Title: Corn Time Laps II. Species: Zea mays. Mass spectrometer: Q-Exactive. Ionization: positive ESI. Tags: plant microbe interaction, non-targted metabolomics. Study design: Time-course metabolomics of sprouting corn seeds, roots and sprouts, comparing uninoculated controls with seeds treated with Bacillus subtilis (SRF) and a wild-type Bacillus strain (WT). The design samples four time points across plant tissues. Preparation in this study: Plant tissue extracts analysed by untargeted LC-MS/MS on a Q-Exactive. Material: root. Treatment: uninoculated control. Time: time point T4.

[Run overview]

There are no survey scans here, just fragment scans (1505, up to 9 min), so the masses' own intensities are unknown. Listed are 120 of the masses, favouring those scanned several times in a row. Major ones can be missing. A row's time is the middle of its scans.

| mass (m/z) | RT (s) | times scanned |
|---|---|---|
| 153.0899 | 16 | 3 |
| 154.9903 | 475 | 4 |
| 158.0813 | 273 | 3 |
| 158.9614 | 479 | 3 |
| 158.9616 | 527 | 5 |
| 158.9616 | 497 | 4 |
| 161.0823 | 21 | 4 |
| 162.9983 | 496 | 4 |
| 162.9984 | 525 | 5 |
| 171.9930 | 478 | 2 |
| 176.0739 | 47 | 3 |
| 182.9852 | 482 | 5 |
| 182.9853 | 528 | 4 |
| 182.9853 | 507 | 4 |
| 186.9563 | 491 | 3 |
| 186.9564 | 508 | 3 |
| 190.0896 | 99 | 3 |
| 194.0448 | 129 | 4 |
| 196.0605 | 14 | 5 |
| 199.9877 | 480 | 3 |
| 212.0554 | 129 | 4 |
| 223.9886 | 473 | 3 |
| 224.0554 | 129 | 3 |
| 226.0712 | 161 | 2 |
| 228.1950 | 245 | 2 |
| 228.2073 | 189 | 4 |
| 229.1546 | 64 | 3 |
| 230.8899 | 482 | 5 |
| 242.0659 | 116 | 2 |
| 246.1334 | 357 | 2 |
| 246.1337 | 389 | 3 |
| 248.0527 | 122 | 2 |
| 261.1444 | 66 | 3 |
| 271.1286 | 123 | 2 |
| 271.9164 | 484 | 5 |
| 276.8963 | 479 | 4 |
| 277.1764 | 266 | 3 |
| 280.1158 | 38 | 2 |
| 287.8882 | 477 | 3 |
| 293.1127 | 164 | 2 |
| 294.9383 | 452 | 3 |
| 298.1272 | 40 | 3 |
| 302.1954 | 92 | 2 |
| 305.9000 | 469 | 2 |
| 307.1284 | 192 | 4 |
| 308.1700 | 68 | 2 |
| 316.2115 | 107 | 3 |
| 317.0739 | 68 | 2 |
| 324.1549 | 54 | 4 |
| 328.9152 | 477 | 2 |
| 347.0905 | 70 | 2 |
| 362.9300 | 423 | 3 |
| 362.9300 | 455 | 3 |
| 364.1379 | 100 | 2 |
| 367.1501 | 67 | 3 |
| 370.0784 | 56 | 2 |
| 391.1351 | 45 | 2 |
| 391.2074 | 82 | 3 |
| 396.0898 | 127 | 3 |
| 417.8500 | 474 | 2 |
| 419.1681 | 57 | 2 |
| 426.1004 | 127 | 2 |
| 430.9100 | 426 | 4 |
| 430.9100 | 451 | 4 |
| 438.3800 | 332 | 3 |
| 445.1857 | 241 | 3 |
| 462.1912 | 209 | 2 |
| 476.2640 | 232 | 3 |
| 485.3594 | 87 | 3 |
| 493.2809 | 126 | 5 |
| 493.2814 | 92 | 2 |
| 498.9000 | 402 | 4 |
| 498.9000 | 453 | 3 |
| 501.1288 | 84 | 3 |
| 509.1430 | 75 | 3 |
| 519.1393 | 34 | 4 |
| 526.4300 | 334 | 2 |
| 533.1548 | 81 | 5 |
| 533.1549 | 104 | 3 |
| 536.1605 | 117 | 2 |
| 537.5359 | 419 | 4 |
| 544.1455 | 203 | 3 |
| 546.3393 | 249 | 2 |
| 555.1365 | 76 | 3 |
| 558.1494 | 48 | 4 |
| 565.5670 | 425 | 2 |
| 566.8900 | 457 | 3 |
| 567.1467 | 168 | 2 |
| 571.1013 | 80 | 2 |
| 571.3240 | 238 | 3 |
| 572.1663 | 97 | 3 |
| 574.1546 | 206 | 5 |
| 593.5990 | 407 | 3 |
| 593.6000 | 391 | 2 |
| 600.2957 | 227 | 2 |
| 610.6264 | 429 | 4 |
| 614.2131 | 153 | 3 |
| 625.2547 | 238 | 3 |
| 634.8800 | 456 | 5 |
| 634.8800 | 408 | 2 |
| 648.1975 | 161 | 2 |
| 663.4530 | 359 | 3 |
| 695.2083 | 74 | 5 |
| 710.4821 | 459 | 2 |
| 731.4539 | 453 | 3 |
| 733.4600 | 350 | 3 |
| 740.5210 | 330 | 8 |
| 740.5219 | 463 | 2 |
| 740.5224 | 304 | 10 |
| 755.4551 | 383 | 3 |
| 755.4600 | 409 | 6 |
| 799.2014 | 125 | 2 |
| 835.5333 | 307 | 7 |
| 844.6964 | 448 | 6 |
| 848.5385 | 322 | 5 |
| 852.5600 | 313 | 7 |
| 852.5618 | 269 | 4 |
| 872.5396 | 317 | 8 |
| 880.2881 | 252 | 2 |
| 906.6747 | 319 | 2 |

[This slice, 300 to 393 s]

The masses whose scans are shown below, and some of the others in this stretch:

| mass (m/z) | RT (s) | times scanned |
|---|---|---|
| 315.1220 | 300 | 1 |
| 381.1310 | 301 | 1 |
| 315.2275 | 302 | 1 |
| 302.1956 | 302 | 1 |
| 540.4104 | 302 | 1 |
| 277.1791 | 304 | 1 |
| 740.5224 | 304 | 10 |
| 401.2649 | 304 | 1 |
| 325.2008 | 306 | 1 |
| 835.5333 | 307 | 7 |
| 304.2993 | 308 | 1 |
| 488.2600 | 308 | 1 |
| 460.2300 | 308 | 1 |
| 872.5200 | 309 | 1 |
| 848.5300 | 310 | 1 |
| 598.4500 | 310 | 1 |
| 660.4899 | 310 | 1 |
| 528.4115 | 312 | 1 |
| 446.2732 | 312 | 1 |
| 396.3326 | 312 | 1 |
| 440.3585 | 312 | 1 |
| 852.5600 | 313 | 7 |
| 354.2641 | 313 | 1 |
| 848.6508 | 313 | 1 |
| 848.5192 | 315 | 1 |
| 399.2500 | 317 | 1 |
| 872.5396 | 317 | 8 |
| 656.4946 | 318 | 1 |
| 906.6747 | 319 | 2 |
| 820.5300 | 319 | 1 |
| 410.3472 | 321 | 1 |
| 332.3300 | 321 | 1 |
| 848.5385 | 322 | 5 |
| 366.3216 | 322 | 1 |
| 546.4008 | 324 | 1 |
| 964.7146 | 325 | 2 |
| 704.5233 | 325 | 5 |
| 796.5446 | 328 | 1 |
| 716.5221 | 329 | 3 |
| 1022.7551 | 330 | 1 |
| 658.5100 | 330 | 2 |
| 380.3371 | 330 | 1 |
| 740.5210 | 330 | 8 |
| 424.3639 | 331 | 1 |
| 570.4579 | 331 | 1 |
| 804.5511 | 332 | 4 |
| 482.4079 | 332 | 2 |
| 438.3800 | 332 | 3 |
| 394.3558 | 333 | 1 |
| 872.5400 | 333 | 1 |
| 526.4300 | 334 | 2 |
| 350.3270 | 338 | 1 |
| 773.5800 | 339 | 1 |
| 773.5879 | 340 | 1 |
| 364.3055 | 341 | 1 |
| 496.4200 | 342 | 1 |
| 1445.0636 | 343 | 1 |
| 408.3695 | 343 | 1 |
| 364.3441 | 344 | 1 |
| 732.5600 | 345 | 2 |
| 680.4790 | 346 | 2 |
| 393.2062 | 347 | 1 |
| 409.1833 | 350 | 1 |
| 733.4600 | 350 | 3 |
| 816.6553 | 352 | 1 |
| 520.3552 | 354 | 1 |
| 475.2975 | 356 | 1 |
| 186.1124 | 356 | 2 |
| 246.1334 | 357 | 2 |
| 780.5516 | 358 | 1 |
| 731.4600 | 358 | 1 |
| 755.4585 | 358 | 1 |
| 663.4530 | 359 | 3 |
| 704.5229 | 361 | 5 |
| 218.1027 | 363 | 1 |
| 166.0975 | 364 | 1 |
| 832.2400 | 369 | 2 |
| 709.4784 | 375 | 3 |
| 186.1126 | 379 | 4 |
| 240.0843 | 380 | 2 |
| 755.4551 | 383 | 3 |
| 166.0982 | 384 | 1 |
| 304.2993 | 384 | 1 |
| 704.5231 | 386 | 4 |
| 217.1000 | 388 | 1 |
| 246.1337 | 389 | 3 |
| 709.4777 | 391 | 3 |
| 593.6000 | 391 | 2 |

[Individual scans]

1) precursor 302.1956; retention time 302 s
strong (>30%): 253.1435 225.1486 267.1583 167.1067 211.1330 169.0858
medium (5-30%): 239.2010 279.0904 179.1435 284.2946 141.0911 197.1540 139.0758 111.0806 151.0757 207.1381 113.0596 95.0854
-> C15H28NO5+; most likely C15H24O5 as [M+NH4]+. No structure assigned. Confidence 0.98.
Peak assignments: 95.0854 = C7H11+; 111.0806 = C7H11O+; 113.0596 = C6H9O2+; 139.0758 = C8H11O2+; 141.0911 = C8H13O2+; 151.0757 = C9H11O2+; 167.1067 = C10H15O2+; 169.0858 = C9H13O3+; 179.1435 = C12H19O+; 197.1540 = C12H21O2+; 207.1381 = C13H19O2+; 211.1330 = C12H19O3+ (C3H9NO2 lost); 225.1486 = C13H21O3+ (C2H7NO2 lost); 253.1435 = C14H21O4+; 267.1583 = C15H23O4+ (H2O + NH3 lost)

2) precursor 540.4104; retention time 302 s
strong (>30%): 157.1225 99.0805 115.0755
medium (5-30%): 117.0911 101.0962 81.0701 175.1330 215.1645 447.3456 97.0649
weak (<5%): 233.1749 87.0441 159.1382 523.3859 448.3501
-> C27H58NO9+; most likely C27H54O9 as [M+NH4]+. No structure assigned. Confidence 0.97.
Peak assignments: 81.0701 = C6H9+; 97.0649 = C6H9O+; 99.0805 = C6H11O+; 101.0962 = C6H13O+; 115.0755 = C6H11O2+; 117.0911 = C6H13O2+; 157.1225 = C9H17O2+; 175.1330 = C9H19O3+; 215.1645 = C12H23O3+; 233.1749 = C12H25O4+
Structure candidates for C27H54O9 [M+NH4]+, most likely first: C=CCOCC(C)OCC(C)OCC(C)OCC(C)OCC(C)OCC(C)OCC(C)OCC(C)O (in silico) 20%; something else 80%

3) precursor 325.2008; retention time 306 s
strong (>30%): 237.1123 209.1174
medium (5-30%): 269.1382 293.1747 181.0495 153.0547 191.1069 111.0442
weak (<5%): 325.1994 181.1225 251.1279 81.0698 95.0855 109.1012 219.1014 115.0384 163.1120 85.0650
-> C18H29O5+; most likely C18H28O5 as [M+H]+. No structure assigned. Confidence 0.84.
Peak assignments: 111.0442 = C6H7O2+; 153.0547 = C8H9O3+; 181.0495 = C9H9O4+; 191.1069 = C12H15O2+; 209.1174 = C12H17O3+; 237.1123 = C13H17O4+ (C5H12O lost); 269.1382 = C14H21O5+ (C4H8 lost); 293.1747 = C17H25O4+ (CH4O lost); 325.1994 = C18H29O5+ precursor

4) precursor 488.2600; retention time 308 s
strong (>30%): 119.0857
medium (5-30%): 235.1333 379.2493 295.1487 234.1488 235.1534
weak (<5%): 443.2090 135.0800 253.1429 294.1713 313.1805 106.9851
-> Low-mass fragments fit 119.0857 C9H11+. Ranked ion formulas (unconfirmed): C22H38N3O9+ 0.31. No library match.

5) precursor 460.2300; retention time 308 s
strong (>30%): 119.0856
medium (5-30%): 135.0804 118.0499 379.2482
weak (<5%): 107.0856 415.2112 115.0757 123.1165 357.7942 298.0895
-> Ion formula probably C25H34NO7+. Confidence 0.77.
Peak assignments: 107.0856 = C8H11+; 119.0856 = C9H11+; 135.0804 = C9H11O+

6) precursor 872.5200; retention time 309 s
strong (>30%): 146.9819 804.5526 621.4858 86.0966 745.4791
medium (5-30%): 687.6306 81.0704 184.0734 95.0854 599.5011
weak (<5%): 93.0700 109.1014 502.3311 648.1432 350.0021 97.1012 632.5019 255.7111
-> Ion formula probably C43H80NNaO13P+. This ion alone may not settle the call. Confidence 0.61.
Peak assignments: 81.0704 = C6H9+; 86.0966 = C5H12N+; 93.0700 = C7H9+; 95.0854 = C7H11+; 109.1014 = C8H13+; 146.9819 = C2H5NaO4P+

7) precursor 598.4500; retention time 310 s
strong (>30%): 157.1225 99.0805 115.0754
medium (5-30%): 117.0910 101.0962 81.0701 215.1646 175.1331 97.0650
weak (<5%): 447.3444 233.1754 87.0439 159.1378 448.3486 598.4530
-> C30H64NO10+; most likely C30H60O10 as [M+NH4]+. No structure assigned. Confidence 0.91.
Peak assignments: 81.0701 = C6H9+; 97.0650 = C6H9O+; 99.0805 = C6H11O+; 101.0962 = C6H13O+; 115.0754 = C6H11O2+; 117.0910 = C6H13O2+; 157.1225 = C9H17O2+; 175.1331 = C9H19O3+; 215.1646 = C12H23O3+; 598.4530 = C30H64NO10+ precursor
Structure candidates for C30H60O10 [M+NH4]+, most likely first: C=CCOCC(C)OCC(C)OCC(C)OCC(C)OCC(C)OCC(C)OCC(C)OCC(C)OCC(C)O (in silico) 16%; C=CCOC(C)COC(C)COC(C)COC(C)COC(C)COC(C)COC(C)COC(C)COC(C)CO (in silico) 4%; 1,5,9,13,17,21,25,29,33,37-decaoxacyclotetracontane, C1COCCCOCCCOCCCOCCCOCCCOCCCOCCCOCCCOCCCOC1 3%; something else 77%

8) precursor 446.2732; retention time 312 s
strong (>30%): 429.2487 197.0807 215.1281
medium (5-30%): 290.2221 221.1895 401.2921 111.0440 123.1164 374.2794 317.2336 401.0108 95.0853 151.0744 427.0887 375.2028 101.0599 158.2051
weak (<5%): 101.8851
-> C22H40NO8+; most likely C22H36O8 as [M+NH4]+. No structure assigned. This scan alone may not settle the call. Confidence 0.77.
Peak assignments: 95.0853 = C7H11+; 101.0599 = C5H9O2+; 111.0440 = C6H7O2+; 123.1164 = C9H15+; 151.0744 = C9H11O2+; 197.0807 = C10H13O4+; 215.1281 = C11H19O4+; 221.1895 = C15H25O+; 317.2336 = C17H33O5+; 375.2028 = C18H31O8+ (C4H9N lost); 429.2487 = C22H37O8+ (NH3 lost)
Structure candidates for C22H36O8 [M+NH4]+, most likely first: CC1(C)COC(=O)CCCCC(=O)OCC(C)(C)COC(=O)CCCCC(=O)OC1 46%; something else 54%

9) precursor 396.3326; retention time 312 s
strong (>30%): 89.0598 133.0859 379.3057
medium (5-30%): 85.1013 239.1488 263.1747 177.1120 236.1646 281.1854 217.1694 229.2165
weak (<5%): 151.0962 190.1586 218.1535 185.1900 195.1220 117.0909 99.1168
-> [M+NH4]+ of C20H42O6; a weak lead is 2-[2-[2-[2-(2-decoxyethoxy)ethoxy]ethoxy]ethoxy]ethanol, CCCCCCCCCCOCCOCCOCCOCCOCCO or something close to it. Confidence 0.50.
Peak assignments: 85.1013 = C6H13+; 89.0598 = C4H9O2+; 133.0859 = C6H13O3+; 151.0962 = C6H15O4+; 177.1120 = C8H17O4+; 190.1586 = C13H20N+; 239.1488 = C10H23O6+; 379.3057 = C20H43O6+ (NH3 lost)

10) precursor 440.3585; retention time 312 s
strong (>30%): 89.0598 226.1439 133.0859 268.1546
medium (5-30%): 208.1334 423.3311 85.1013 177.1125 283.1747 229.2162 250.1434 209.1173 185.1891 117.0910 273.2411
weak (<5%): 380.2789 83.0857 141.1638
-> Ion formula C22H50NO7+; adduct and structure open. Confidence 0.98.
Peak assignments: 85.1013 = C6H13+; 89.0598 = C4H9O2+; 117.0910 = C6H13O2+; 133.0859 = C6H13O3+; 177.1125 = C8H17O4+; 185.1891 = C12H25O+; 208.1334 = C12H18NO2+; 209.1173 = C12H17O3+; 226.1439 = C12H20NO3+; 229.2162 = C14H29O2+; 283.1747 = C12H27O7+; 423.3311 = C22H47O7+ (NH3 lost)

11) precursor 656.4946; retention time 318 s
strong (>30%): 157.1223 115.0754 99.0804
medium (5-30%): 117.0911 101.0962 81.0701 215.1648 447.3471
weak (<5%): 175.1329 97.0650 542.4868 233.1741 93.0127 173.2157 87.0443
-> C33H70NO11+; most likely C33H66O11 as [M+NH4]+. No structure assigned. Confidence 0.87. Likely class: Organooxygen compounds.
Peak assignments: 81.0701 = C6H9+; 97.0650 = C6H9O+; 99.0804 = C6H11O+; 101.0962 = C6H13O+; 115.0754 = C6H11O2+; 117.0911 = C6H13O2+; 157.1223 = C9H17O2+; 175.1329 = C9H19O3+; 215.1648 = C12H23O3+
Structure candidates for C33H66O11 [M+NH4]+, most likely first: C=CCOCC(C)OCC(C)OCC(C)OCC(C)OCC(C)OCC(C)OCC(C)OCC(C)OCC(C)OCC(C)O (in silico) 15%; C=CCOC(C)COC(C)COC(C)COC(C)COC(C)COC(C)COC(C)COC(C)COC(C)COC(C)CO (in silico) 5%; something else 80%

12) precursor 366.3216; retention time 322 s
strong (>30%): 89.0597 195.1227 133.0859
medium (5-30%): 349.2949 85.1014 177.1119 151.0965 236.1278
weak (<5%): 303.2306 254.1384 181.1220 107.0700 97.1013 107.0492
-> C19H44NO5+; most likely C19H40O5 as [M+NH4]+. No structure assigned. Confidence 0.99. Likely class: Organooxygen compounds.
Peak assignments: 85.1014 = C6H13+; 151.0965 = C6H15O4+; 195.1227 = C8H19O5+; 349.2949 = C19H41O5+ (NH3 lost)
Structure candidates for C19H40O5 [M+NH4]+, most likely first: 2-[2-[2-(2-undecoxyethoxy)ethoxy]ethoxy]ethanol, CCCCCCCCCCCOCCOCCOCCOCCO 49%; something else 51%

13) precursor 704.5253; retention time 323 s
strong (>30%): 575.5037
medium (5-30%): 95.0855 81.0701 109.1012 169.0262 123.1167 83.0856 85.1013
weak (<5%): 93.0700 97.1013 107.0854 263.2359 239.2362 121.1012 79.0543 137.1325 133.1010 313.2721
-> Ion formula C38H75NO8P+; adduct and structure open. Confidence 1.00. Likely class: Glycerophospholipids.
Peak assignments: 81.0701 = C6H9+; 83.0856 = C6H11+; 85.1013 = C6H13+; 93.0700 = C7H9+; 95.0855 = C7H11+; 97.1013 = C7H13+; 109.1012 = C8H13+; 123.1167 = C9H15+; 169.0262 = C4H10O5P+; 575.5037 = C37H67O4+

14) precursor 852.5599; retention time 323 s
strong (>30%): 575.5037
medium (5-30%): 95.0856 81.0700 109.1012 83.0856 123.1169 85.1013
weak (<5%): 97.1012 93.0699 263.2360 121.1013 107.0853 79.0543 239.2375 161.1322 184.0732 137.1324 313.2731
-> PI 34:2, C43H79O13P, [M+NH4]+; phosphatidylinositol by its class-specific fragments. Only the total of carbons and double bonds is known.
Peak assignments: 81.0700 = C6H9+; 83.0856 = C6H11+; 85.1013 = C6H13+; 93.0699 = C7H9+; 95.0856 = C7H11+; 97.1012 = C7H13+; 109.1012 = C8H13+; 123.1169 = C9H15+; 575.5037 = C37H67O4+

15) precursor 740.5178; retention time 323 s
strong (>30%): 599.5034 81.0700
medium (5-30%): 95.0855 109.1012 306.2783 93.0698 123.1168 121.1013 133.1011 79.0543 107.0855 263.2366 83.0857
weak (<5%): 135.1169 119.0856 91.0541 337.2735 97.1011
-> Ion formula C41H75NO8P+; adduct and structure open. Confidence 1.00.
Peak assignments: 79.0543 = C6H7+; 81.0700 = C6H9+; 83.0857 = C6H11+; 91.0541 = C7H7+; 93.0698 = C7H9+; 95.0855 = C7H11+; 107.0855 = C8H11+; 109.1012 = C8H13+; 119.0856 = C9H11+; 121.1013 = C9H13+; 123.1168 = C9H15+; 133.1011 = C10H13+; 135.1169 = C10H15+; 263.2366 = C18H31O+; 306.2783 = C20H36NO+; 599.5034 = C39H67O4+

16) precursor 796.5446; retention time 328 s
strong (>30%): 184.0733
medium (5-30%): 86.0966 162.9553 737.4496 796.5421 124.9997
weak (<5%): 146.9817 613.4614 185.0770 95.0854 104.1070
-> C44H79NO9P+; most likely C44H78NO9P as [M+H]+. No structure assigned. Confidence 0.94.
Peak assignments: 86.0966 = C5H12N+; 124.9997 = C2H6O4P+; 184.0733 = C5H15NO4P+; 796.5421 = C44H79NO9P+ precursor

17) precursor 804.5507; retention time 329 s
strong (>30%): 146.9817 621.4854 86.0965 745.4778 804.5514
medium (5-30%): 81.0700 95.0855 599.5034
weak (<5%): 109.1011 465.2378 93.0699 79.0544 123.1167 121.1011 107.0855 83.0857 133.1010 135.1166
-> Ion formula C44H80NNaO8P+; adduct and structure open. Confidence 1.00.
Peak assignments: 81.0700 = C6H9+; 86.0965 = C5H12N+; 93.0699 = C7H9+; 95.0855 = C7H11+; 109.1011 = C8H13+; 146.9817 = C2H5NaO4P+; 745.4778 = C41H71NaO8P+ (C3H9N lost); 804.5514 = C44H80NNaO8P+ precursor

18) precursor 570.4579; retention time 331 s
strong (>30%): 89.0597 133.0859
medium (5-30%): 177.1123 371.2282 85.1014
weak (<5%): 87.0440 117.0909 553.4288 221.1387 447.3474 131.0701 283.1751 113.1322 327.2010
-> C29H64NO9+; most likely C29H60O9 as [M+NH4]+. No structure assigned. Confidence 0.96. Likely class: Organooxygen compounds.
Peak assignments: 85.1014 = C6H13+; 87.0440 = C4H7O2+; 89.0597 = C4H9O2+; 117.0909 = C6H13O2+; 133.0859 = C6H13O3+; 177.1123 = C8H17O4+; 371.2282 = C16H35O9+
Structure candidates for C29H60O9 [M+NH4]+, most likely first: CCCCCCCCCCCC(C)OCCOCCOCCOCCOCCOCCOCCOCCO 26%; CCCCCCCCCCCCCOCCOCCOCCOCCOCCOCCOCCOCCO 14%; CCCCCCCCCCC(CC)OCCOCCOCCOCCOCCOCCOCCOCCO (in silico) 4%; CCCCCCC(CCCCCC)OCCOCCOCCOCCOCCOCCOCCOCCO (in silico) 3%; something else 53%

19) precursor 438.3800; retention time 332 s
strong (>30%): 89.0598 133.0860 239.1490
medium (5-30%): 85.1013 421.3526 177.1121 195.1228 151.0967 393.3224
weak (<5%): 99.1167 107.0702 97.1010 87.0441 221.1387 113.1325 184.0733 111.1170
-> C23H52NO6+; most likely C23H48O6 as [M+NH4]+. No structure assigned. Confidence 0.99.
Peak assignments: 85.1013 = C6H13+; 151.0967 = C6H15O4+; 195.1228 = C8H19O5+; 239.1490 = C10H23O6+; 393.3224 = C21H45O6+ (C2H7N lost); 421.3526 = C23H49O6+ (NH3 lost)

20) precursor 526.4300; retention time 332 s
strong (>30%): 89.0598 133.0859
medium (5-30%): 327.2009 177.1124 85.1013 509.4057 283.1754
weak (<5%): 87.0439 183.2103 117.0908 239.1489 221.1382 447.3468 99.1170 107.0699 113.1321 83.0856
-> C27H60NO8+; most likely C27H56O8 as [M+NH4]+. No structure assigned. Confidence 0.99.
Peak assignments: 85.1013 = C6H13+; 283.1754 = C12H27O7+; 327.2009 = C14H31O8+; 509.4057 = C27H57O8+ (NH3 lost)
Structure candidates for C27H56O8 [M+NH4]+, most likely first: CCCCCCCCCCCCCOCCOCCOCCOCCOCCOCCOCCO 19%; CCCCCCCCCCCC(C)OCCOCCOCCOCCOCCOCCOCCO (in silico) 10%; something else 71%

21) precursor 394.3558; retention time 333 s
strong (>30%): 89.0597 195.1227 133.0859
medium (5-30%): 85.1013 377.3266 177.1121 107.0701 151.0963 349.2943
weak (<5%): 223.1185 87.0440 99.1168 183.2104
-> C21H48NO5+; most likely C21H44O5 as [M+NH4]+. No structure assigned. Confidence 0.97. Likely class: Organooxygen compounds.
Peak assignments: 85.1013 = C6H13+; 107.0701 = C4H11O3+; 151.0963 = C6H15O4+; 195.1227 = C8H19O5+; 349.2943 = C19H41O5+ (C2H7N lost); 377.3266 = C21H45O5+ (NH3 lost)
Structure candidates for C21H44O5 [M+NH4]+, most likely first: 2-[2-[2-(2-tridecoxyethoxy)ethoxy]ethoxy]ethanol, CCCCCCCCCCCCCOCCOCCOCCOCCO 13%; 2-[2-[2-(2-tridecan-7-yloxyethoxy)ethoxy]ethoxy]ethanol, CCCCCCC(CCCCCC)OCCOCCOCCOCCO 6%; CCCCCCCCCCCC(C)OCCOCCOCCOCCO (in silico) 4%; something else 77%

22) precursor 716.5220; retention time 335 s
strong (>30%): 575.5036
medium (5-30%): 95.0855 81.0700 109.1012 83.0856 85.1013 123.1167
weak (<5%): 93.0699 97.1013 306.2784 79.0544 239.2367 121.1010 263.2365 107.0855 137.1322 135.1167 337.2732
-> [M+H]+ of PE 34:2, C39H74NO8P (rule-based lipid annotation).
Peak assignments: 81.0700 = C6H9+; 83.0856 = C6H11+; 85.1013 = C6H13+; 93.0699 = C7H9+; 95.0855 = C7H11+; 97.1013 = C7H13+; 109.1012 = C8H13+; 123.1167 = C9H15+; 306.2784 = C20H36NO+; 575.5036 = C37H67O4+

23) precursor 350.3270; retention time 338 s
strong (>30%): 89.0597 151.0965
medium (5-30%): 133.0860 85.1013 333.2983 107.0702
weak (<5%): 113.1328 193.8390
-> C19H44NO4+; most likely C19H40O4 as [M+NH4]+. No structure assigned. Confidence 0.94.
Peak assignments: 85.1013 = C6H13+; 107.0702 = C4H11O3+; 151.0965 = C6H15O4+; 333.2983 = C19H41O4+ (NH3 lost)
Structure candidates for C19H40O4 [M+NH4]+, most likely first: 2-[2-(2-tridecoxyethoxy)ethoxy]ethanol, CCCCCCCCCCCCCOCCOCCOCCO 50%; 2-[2-(2-tridecan-2-yloxyethoxy)ethoxy]ethanol, CCCCCCCCCCCC(C)OCCOCCOCCO 9%; something else 41%

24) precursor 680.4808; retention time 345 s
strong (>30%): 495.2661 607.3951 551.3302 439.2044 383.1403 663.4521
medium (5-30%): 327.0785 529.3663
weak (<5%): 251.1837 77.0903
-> Tris(2,4-di-tert-butylphenyl)phosphate, CC(C)(C)c1ccc(OP(=O)(Oc2ccc(C(C)(C)C)cc2C(C)(C)C)Oc2ccc(C(C)(C)C)cc2C(C)(C)C)c(C(C)(C)C)c1 or a close isomer (C42H63O4P, [M+NH4]+). Confidence 0.91.
Peak assignments: 327.0785 = C18H16O4P+; 383.1403 = C22H24O4P+; 439.2044 = C26H32O4P+; 495.2661 = C30H40O4P+; 551.3302 = C34H48O4P+; 663.4521 = C42H64O4P+ (NH3 lost)
Structure candidates for C42H63O4P [M+NH4]+, most likely first: Tris(2,4-di-tert-butylphenyl)phosphate, CC(C)(C)c1ccc(OP(=O)(Oc2ccc(C(C)(C)C)cc2C(C)(C)C)Oc2ccc(C(C)(C)C)cc2C(C)(C)C)c(C(C)(C)C)c1 43%; something else 57%

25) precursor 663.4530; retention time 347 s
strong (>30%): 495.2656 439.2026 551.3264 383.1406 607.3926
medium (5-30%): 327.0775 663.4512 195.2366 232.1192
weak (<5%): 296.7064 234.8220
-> C42H63O4P, seen as [M+H]+. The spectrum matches Tris(2,4-di-tert-butylphenyl)phosphate, CC(C)(C)c1ccc(OP(=O)(Oc2ccc(C(C)(C)C)cc2C(C)(C)C)Oc2ccc(C(C)(C)C)cc2C(C)(C)C)c(C(C)(C)C)c1 (MSI level 2).
Peak assignments: 383.1406 = C22H24O4P+; 439.2026 = C26H32O4P+; 495.2656 = C30H40O4P+; 551.3264 = C34H48O4P+; 607.3926 = C38H56O4P+ (C4H8 lost); 663.4512 = C42H64O4P+ precursor

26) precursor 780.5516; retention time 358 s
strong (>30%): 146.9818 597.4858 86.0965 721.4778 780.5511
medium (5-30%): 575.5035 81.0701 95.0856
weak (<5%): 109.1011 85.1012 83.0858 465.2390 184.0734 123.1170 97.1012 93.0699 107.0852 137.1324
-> C42H80NNaO8P+; most likely C42H80NO8P as [M+Na]+. No structure assigned. Confidence 0.99.
Peak assignments: 81.0701 = C6H9+; 86.0965 = C5H12N+; 95.0856 = C7H11+; 109.1011 = C8H13+; 146.9818 = C2H5NaO4P+; 721.4778 = C39H71NaO8P+ (C3H9N lost); 780.5511 = C42H80NNaO8P+ precursor

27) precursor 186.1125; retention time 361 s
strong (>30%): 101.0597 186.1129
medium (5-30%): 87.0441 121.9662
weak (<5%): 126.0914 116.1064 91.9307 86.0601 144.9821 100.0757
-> Ion formula C9H16NO3+; adduct and structure open. Confidence 0.99.
Peak assignments: 87.0441 = C4H7O2+ (C5H9NO lost); 101.0597 = C5H9O2+ (C4H7NO lost); 186.1129 = C9H16NO3+ precursor

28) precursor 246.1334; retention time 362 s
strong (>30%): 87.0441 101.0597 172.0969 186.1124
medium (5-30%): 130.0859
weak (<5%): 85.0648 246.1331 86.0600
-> C11H20NO5+; most likely C11H19NO5 as [M+H]+. No structure assigned. Confidence 0.90.
Peak assignments: 85.0648 = C5H9O+; 87.0441 = C4H7O2+; 101.0597 = C5H9O2+; 130.0859 = C6H12NO2+; 172.0969 = C8H14NO3+ (C3H6O2 lost); 186.1124 = C9H16NO3+ (C2H4O2 lost); 246.1331 = C11H20NO5+ precursor
Structure candidates for C11H19NO5 [M+H]+, most likely first: CCC(=O)OCCN(CCOC(C)=O)C(C)=O (in silico) 14%; CCC(=O)N(CCOC(C)=O)CCOC(C)=O (in silico) 5%; something else 81%

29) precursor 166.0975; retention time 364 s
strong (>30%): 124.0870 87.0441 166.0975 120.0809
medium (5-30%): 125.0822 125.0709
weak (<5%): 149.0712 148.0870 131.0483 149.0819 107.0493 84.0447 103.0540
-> C8H12N3O+; most likely C8H11N3O as [M+H]+. No structure assigned. Confidence 0.94.
Peak assignments: 124.0870 = C6H10N3+ (C2H2O lost); 125.0709 = C6H9N2O+ (C2H3N lost); 166.0975 = C8H12N3O+ precursor
Structure candidates for C8H11N3O [M+H]+, most likely first: N-(2,5-dimethylpyrimidin-4-yl)acetamide, CC(=O)Nc1nc(C)ncc1C (in silico) 7%; N-(4,6-dimethylpyrimidin-2-yl)acetamide, CC(=O)Nc1nc(C)cc(C)n1 5%; something else 88%

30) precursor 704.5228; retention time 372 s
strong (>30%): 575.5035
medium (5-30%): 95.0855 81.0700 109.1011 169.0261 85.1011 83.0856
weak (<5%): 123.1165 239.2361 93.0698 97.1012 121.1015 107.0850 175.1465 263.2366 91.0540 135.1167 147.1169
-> Ion formula C38H75NO8P+; adduct and structure open. Confidence 1.00.
Peak assignments: 81.0700 = C6H9+; 83.0856 = C6H11+; 85.1011 = C6H13+; 95.0855 = C7H11+; 109.1011 = C8H13+; 123.1165 = C9H15+; 169.0261 = C4H10O5P+; 239.2361 = C16H31O+; 575.5035 = C37H67O4+

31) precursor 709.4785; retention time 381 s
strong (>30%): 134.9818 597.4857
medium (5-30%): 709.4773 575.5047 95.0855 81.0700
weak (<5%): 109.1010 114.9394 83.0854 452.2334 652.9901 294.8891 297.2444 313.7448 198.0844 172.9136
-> C38H71NaO8P+; most likely C38H71O8P as [M+Na]+. No structure assigned. Confidence 0.98.
Peak assignments: 81.0700 = C6H9+; 95.0855 = C7H11+; 134.9818 = CH5NaO4P+; 575.5047 = C37H67O4+; 709.4773 = C38H71NaO8P+ precursor

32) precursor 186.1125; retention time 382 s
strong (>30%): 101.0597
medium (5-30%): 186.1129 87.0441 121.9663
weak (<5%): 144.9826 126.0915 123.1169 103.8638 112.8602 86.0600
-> Ion formula C9H16NO3+; adduct and structure open. Confidence 0.99.
Peak assignments: 87.0441 = C4H7O2+ (C5H9NO lost); 101.0597 = C5H9O2+ (C4H7NO lost); 186.1129 = C9H16NO3+ precursor

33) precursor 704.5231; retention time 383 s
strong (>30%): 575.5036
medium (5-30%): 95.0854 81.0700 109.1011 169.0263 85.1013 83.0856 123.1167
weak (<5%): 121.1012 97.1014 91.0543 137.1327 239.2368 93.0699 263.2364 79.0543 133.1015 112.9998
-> Ion formula C38H75NO8P+; adduct and structure open. Confidence 1.00. Likely class: Glycerophospholipids.
Peak assignments: 81.0700 = C6H9+; 83.0856 = C6H11+; 85.1013 = C6H13+; 95.0854 = C7H11+; 109.1011 = C8H13+; 121.1012 = C9H13+; 123.1167 = C9H15+; 169.0263 = C4H10O5P+; 575.5036 = C37H67O4+

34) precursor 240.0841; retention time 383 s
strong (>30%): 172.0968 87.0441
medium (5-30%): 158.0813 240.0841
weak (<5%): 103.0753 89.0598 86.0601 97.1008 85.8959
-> C9H15NNaO5+; most likely C9H15NO5 as [M+Na]+. No structure assigned. Confidence 0.92. Likely class: Carboxylic acids and derivatives. This ion alone may not settle the call.
Peak assignments: 87.0441 = C4H7O2+; 103.0753 = C5H11O2+; 158.0813 = C7H12NO3+ (C2H3NaO2 lost); 172.0968 = C8H14NO3+ (CHNaO2 lost); 240.0841 = C9H15NNaO5+ precursor

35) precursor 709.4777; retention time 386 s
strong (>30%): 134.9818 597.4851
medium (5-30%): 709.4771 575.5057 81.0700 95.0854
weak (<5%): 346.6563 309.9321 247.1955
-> C38H71NaO8P+; most likely C38H71O8P as [M+Na]+. No structure assigned. Confidence 0.98.
Peak assignments: 81.0700 = C6H9+; 95.0854 = C7H11+; 134.9818 = CH5NaO4P+; 575.5057 = C37H67O4+; 709.4771 = C38H71NaO8P+ precursor

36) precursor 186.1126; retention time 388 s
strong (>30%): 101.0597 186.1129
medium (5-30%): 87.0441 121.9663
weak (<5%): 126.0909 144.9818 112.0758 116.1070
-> Ion formula C9H16NO3+; adduct and structure open. Confidence 0.99.
Peak assignments: 87.0441 = C4H7O2+ (C5H9NO lost); 101.0597 = C5H9O2+ (C4H7NO lost); 186.1129 = C9H16NO3+ precursor

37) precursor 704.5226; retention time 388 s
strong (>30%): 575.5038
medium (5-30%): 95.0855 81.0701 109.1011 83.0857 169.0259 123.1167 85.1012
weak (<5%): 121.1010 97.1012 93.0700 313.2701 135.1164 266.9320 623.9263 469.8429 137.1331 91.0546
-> Ion formula C38H75NO8P+; adduct and structure open. Confidence 1.00.
Peak assignments: 81.0701 = C6H9+; 83.0857 = C6H11+; 85.1012 = C6H13+; 95.0855 = C7H11+; 109.1011 = C8H13+; 121.1010 = C9H13+; 123.1167 = C9H15+; 169.0259 = C4H10O5P+; 575.5038 = C37H67O4+

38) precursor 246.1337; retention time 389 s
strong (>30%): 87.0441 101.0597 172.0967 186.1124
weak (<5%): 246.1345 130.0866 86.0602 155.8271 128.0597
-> C11H20NO5+; most likely C11H19NO5 as [M+H]+. No structure assigned. Confidence 0.90.
Peak assignments: 87.0441 = C4H7O2+; 101.0597 = C5H9O2+; 130.0866 = C6H12NO2+; 172.0967 = C8H14NO3+ (C3H6O2 lost); 186.1124 = C9H16NO3+ (C2H4O2 lost); 246.1345 = C11H20NO5+ precursor
Structure candidates for C11H19NO5 [M+H]+, most likely first: CCC(=O)OCCN(CCOC(C)=O)C(C)=O (in silico) 14%; CCC(=O)N(CCOC(C)=O)CCOC(C)=O (in silico) 5%; something else 81%

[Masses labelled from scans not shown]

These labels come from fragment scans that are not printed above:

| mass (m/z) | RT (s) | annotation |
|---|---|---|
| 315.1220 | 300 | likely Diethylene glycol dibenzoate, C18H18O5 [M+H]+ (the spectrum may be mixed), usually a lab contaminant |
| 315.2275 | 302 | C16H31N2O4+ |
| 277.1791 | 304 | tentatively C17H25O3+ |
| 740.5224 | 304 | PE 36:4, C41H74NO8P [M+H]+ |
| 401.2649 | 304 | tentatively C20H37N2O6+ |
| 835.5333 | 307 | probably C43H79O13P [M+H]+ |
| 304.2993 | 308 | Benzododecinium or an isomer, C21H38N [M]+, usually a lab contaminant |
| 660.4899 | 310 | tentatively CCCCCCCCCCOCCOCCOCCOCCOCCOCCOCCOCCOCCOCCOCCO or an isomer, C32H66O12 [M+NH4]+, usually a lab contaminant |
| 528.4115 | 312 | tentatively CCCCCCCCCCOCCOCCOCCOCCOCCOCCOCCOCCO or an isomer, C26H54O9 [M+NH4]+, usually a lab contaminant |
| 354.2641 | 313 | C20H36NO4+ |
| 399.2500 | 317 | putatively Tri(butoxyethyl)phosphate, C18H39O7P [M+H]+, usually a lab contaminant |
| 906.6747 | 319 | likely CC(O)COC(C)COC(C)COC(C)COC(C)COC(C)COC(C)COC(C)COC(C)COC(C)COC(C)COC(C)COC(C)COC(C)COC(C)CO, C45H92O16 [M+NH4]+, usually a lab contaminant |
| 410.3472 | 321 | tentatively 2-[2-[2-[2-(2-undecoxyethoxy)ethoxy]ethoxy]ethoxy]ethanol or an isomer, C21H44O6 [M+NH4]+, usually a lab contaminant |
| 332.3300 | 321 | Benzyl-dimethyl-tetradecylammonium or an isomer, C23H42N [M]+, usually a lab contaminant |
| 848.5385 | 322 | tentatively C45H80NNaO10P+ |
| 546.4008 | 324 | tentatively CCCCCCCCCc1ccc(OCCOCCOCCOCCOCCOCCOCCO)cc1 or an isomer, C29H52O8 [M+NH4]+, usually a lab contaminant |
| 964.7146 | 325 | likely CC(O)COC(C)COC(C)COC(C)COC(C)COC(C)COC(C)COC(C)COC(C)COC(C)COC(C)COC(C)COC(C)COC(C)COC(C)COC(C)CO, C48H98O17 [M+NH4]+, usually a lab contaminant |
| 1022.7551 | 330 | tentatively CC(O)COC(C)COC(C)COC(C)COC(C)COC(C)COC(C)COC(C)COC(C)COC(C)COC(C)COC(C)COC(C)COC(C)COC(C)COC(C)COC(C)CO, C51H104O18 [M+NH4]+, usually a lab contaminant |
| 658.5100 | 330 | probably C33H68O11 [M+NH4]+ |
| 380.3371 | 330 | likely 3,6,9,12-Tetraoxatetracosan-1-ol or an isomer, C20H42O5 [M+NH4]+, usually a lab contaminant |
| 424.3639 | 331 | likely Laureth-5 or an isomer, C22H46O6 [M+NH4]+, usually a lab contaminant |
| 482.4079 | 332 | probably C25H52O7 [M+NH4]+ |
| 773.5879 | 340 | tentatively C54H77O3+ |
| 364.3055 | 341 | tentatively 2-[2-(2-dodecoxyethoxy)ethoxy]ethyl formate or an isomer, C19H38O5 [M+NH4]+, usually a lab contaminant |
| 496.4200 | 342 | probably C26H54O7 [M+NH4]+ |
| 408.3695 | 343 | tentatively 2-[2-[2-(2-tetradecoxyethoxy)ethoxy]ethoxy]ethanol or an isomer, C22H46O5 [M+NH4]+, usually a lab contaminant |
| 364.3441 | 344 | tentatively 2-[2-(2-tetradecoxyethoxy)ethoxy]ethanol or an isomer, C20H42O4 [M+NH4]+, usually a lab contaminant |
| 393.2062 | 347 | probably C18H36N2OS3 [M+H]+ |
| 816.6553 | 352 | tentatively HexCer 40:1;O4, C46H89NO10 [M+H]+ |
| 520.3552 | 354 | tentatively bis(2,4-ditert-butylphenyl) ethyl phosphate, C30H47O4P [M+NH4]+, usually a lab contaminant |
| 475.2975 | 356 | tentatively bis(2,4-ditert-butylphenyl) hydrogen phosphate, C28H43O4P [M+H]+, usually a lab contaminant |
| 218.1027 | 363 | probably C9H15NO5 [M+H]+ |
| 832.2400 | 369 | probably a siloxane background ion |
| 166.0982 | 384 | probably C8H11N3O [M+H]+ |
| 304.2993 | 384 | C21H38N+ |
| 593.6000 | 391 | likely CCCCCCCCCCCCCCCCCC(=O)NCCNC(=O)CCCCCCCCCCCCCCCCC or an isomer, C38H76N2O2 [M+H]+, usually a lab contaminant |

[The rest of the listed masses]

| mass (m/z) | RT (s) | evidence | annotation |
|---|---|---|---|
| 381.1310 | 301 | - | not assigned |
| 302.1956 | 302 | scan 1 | probably C15H24O5 [M+NH4]+ |
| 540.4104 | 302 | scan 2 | probably C27H54O9 [M+NH4]+ |
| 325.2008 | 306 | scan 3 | probably C18H28O5 [M+H]+ |
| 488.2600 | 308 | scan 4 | not assigned |
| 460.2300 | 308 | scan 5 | tentatively C25H34NO7+ |
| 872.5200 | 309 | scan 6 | tentatively C43H80NNaO13P+ |
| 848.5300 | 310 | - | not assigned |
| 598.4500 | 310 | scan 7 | probably C30H60O10 [M+NH4]+ |
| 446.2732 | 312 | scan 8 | probably C22H36O8 [M+NH4]+ |
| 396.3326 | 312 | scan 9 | tentatively 2-[2-[2-[2-(2-decoxyethoxy)ethoxy]ethoxy]ethoxy]ethanol or an isomer, C20H42O6 [M+NH4]+, usually a lab contaminant |
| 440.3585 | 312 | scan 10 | C22H50NO7+ |
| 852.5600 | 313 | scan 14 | PI 34:2, C43H79O13P [M+NH4]+ |
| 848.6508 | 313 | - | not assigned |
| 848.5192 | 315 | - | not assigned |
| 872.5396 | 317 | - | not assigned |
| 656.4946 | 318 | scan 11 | probably C33H66O11 [M+NH4]+ |
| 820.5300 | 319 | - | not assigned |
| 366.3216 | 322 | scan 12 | probably C19H40O5 [M+NH4]+ |
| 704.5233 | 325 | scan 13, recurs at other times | C38H75NO8P+ (perhaps background, or a peak's tail) |
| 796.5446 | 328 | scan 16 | probably C44H78NO9P [M+H]+ |
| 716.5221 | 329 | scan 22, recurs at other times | PE 34:2, C39H74NO8P [M+H]+ (perhaps background, or a peak's tail) |
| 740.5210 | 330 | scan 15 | C41H75NO8P+ |
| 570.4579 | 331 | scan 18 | probably C29H60O9 [M+NH4]+ |
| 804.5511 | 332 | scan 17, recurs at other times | C44H80NNaO8P+ (perhaps background, or a peak's tail) |
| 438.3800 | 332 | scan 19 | probably C23H48O6 [M+NH4]+ |
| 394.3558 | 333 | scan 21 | probably C21H44O5 [M+NH4]+ |
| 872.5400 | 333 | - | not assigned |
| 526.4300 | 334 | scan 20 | probably C27H56O8 [M+NH4]+ |
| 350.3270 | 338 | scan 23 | probably C19H40O4 [M+NH4]+ |
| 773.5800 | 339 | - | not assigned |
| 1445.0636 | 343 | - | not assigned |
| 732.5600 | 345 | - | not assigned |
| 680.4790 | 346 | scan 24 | Tris(2,4-di-tert-butylphenyl)phosphate or an isomer, C42H63O4P [M+NH4]+, usually a lab contaminant |
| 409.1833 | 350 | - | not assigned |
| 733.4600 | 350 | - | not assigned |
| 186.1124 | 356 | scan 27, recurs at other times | C9H16NO3+ (perhaps background, or a peak's tail) |
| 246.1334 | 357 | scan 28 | probably C11H19NO5 [M+H]+ |
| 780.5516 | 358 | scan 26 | probably C42H80NO8P [M+Na]+ |
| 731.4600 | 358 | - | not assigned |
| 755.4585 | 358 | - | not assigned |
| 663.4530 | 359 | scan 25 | putatively Tris(2,4-di-tert-butylphenyl)phosphate, C42H63O4P [M+H]+, usually a lab contaminant |
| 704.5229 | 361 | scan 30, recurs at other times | C38H75NO8P+ (perhaps background, or a peak's tail) |
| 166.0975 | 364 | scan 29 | probably C8H11N3O [M+H]+ |
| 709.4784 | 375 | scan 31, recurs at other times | probably C38H71O8P [M+Na]+ (perhaps background, or a peak's tail) |
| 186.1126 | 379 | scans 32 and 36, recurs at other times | C9H16NO3+ (perhaps background, or a peak's tail) |
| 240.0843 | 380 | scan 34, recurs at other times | probably C9H15NO5 [M+Na]+ (perhaps background, or a peak's tail) |
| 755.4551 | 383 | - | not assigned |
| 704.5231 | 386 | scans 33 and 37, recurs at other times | C38H75NO8P+ (perhaps background, or a peak's tail) |
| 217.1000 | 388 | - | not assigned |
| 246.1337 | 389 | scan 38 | probably C11H19NO5 [M+H]+ |
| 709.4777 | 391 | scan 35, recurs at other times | probably C38H71O8P [M+Na]+ (perhaps background, or a peak's tail) |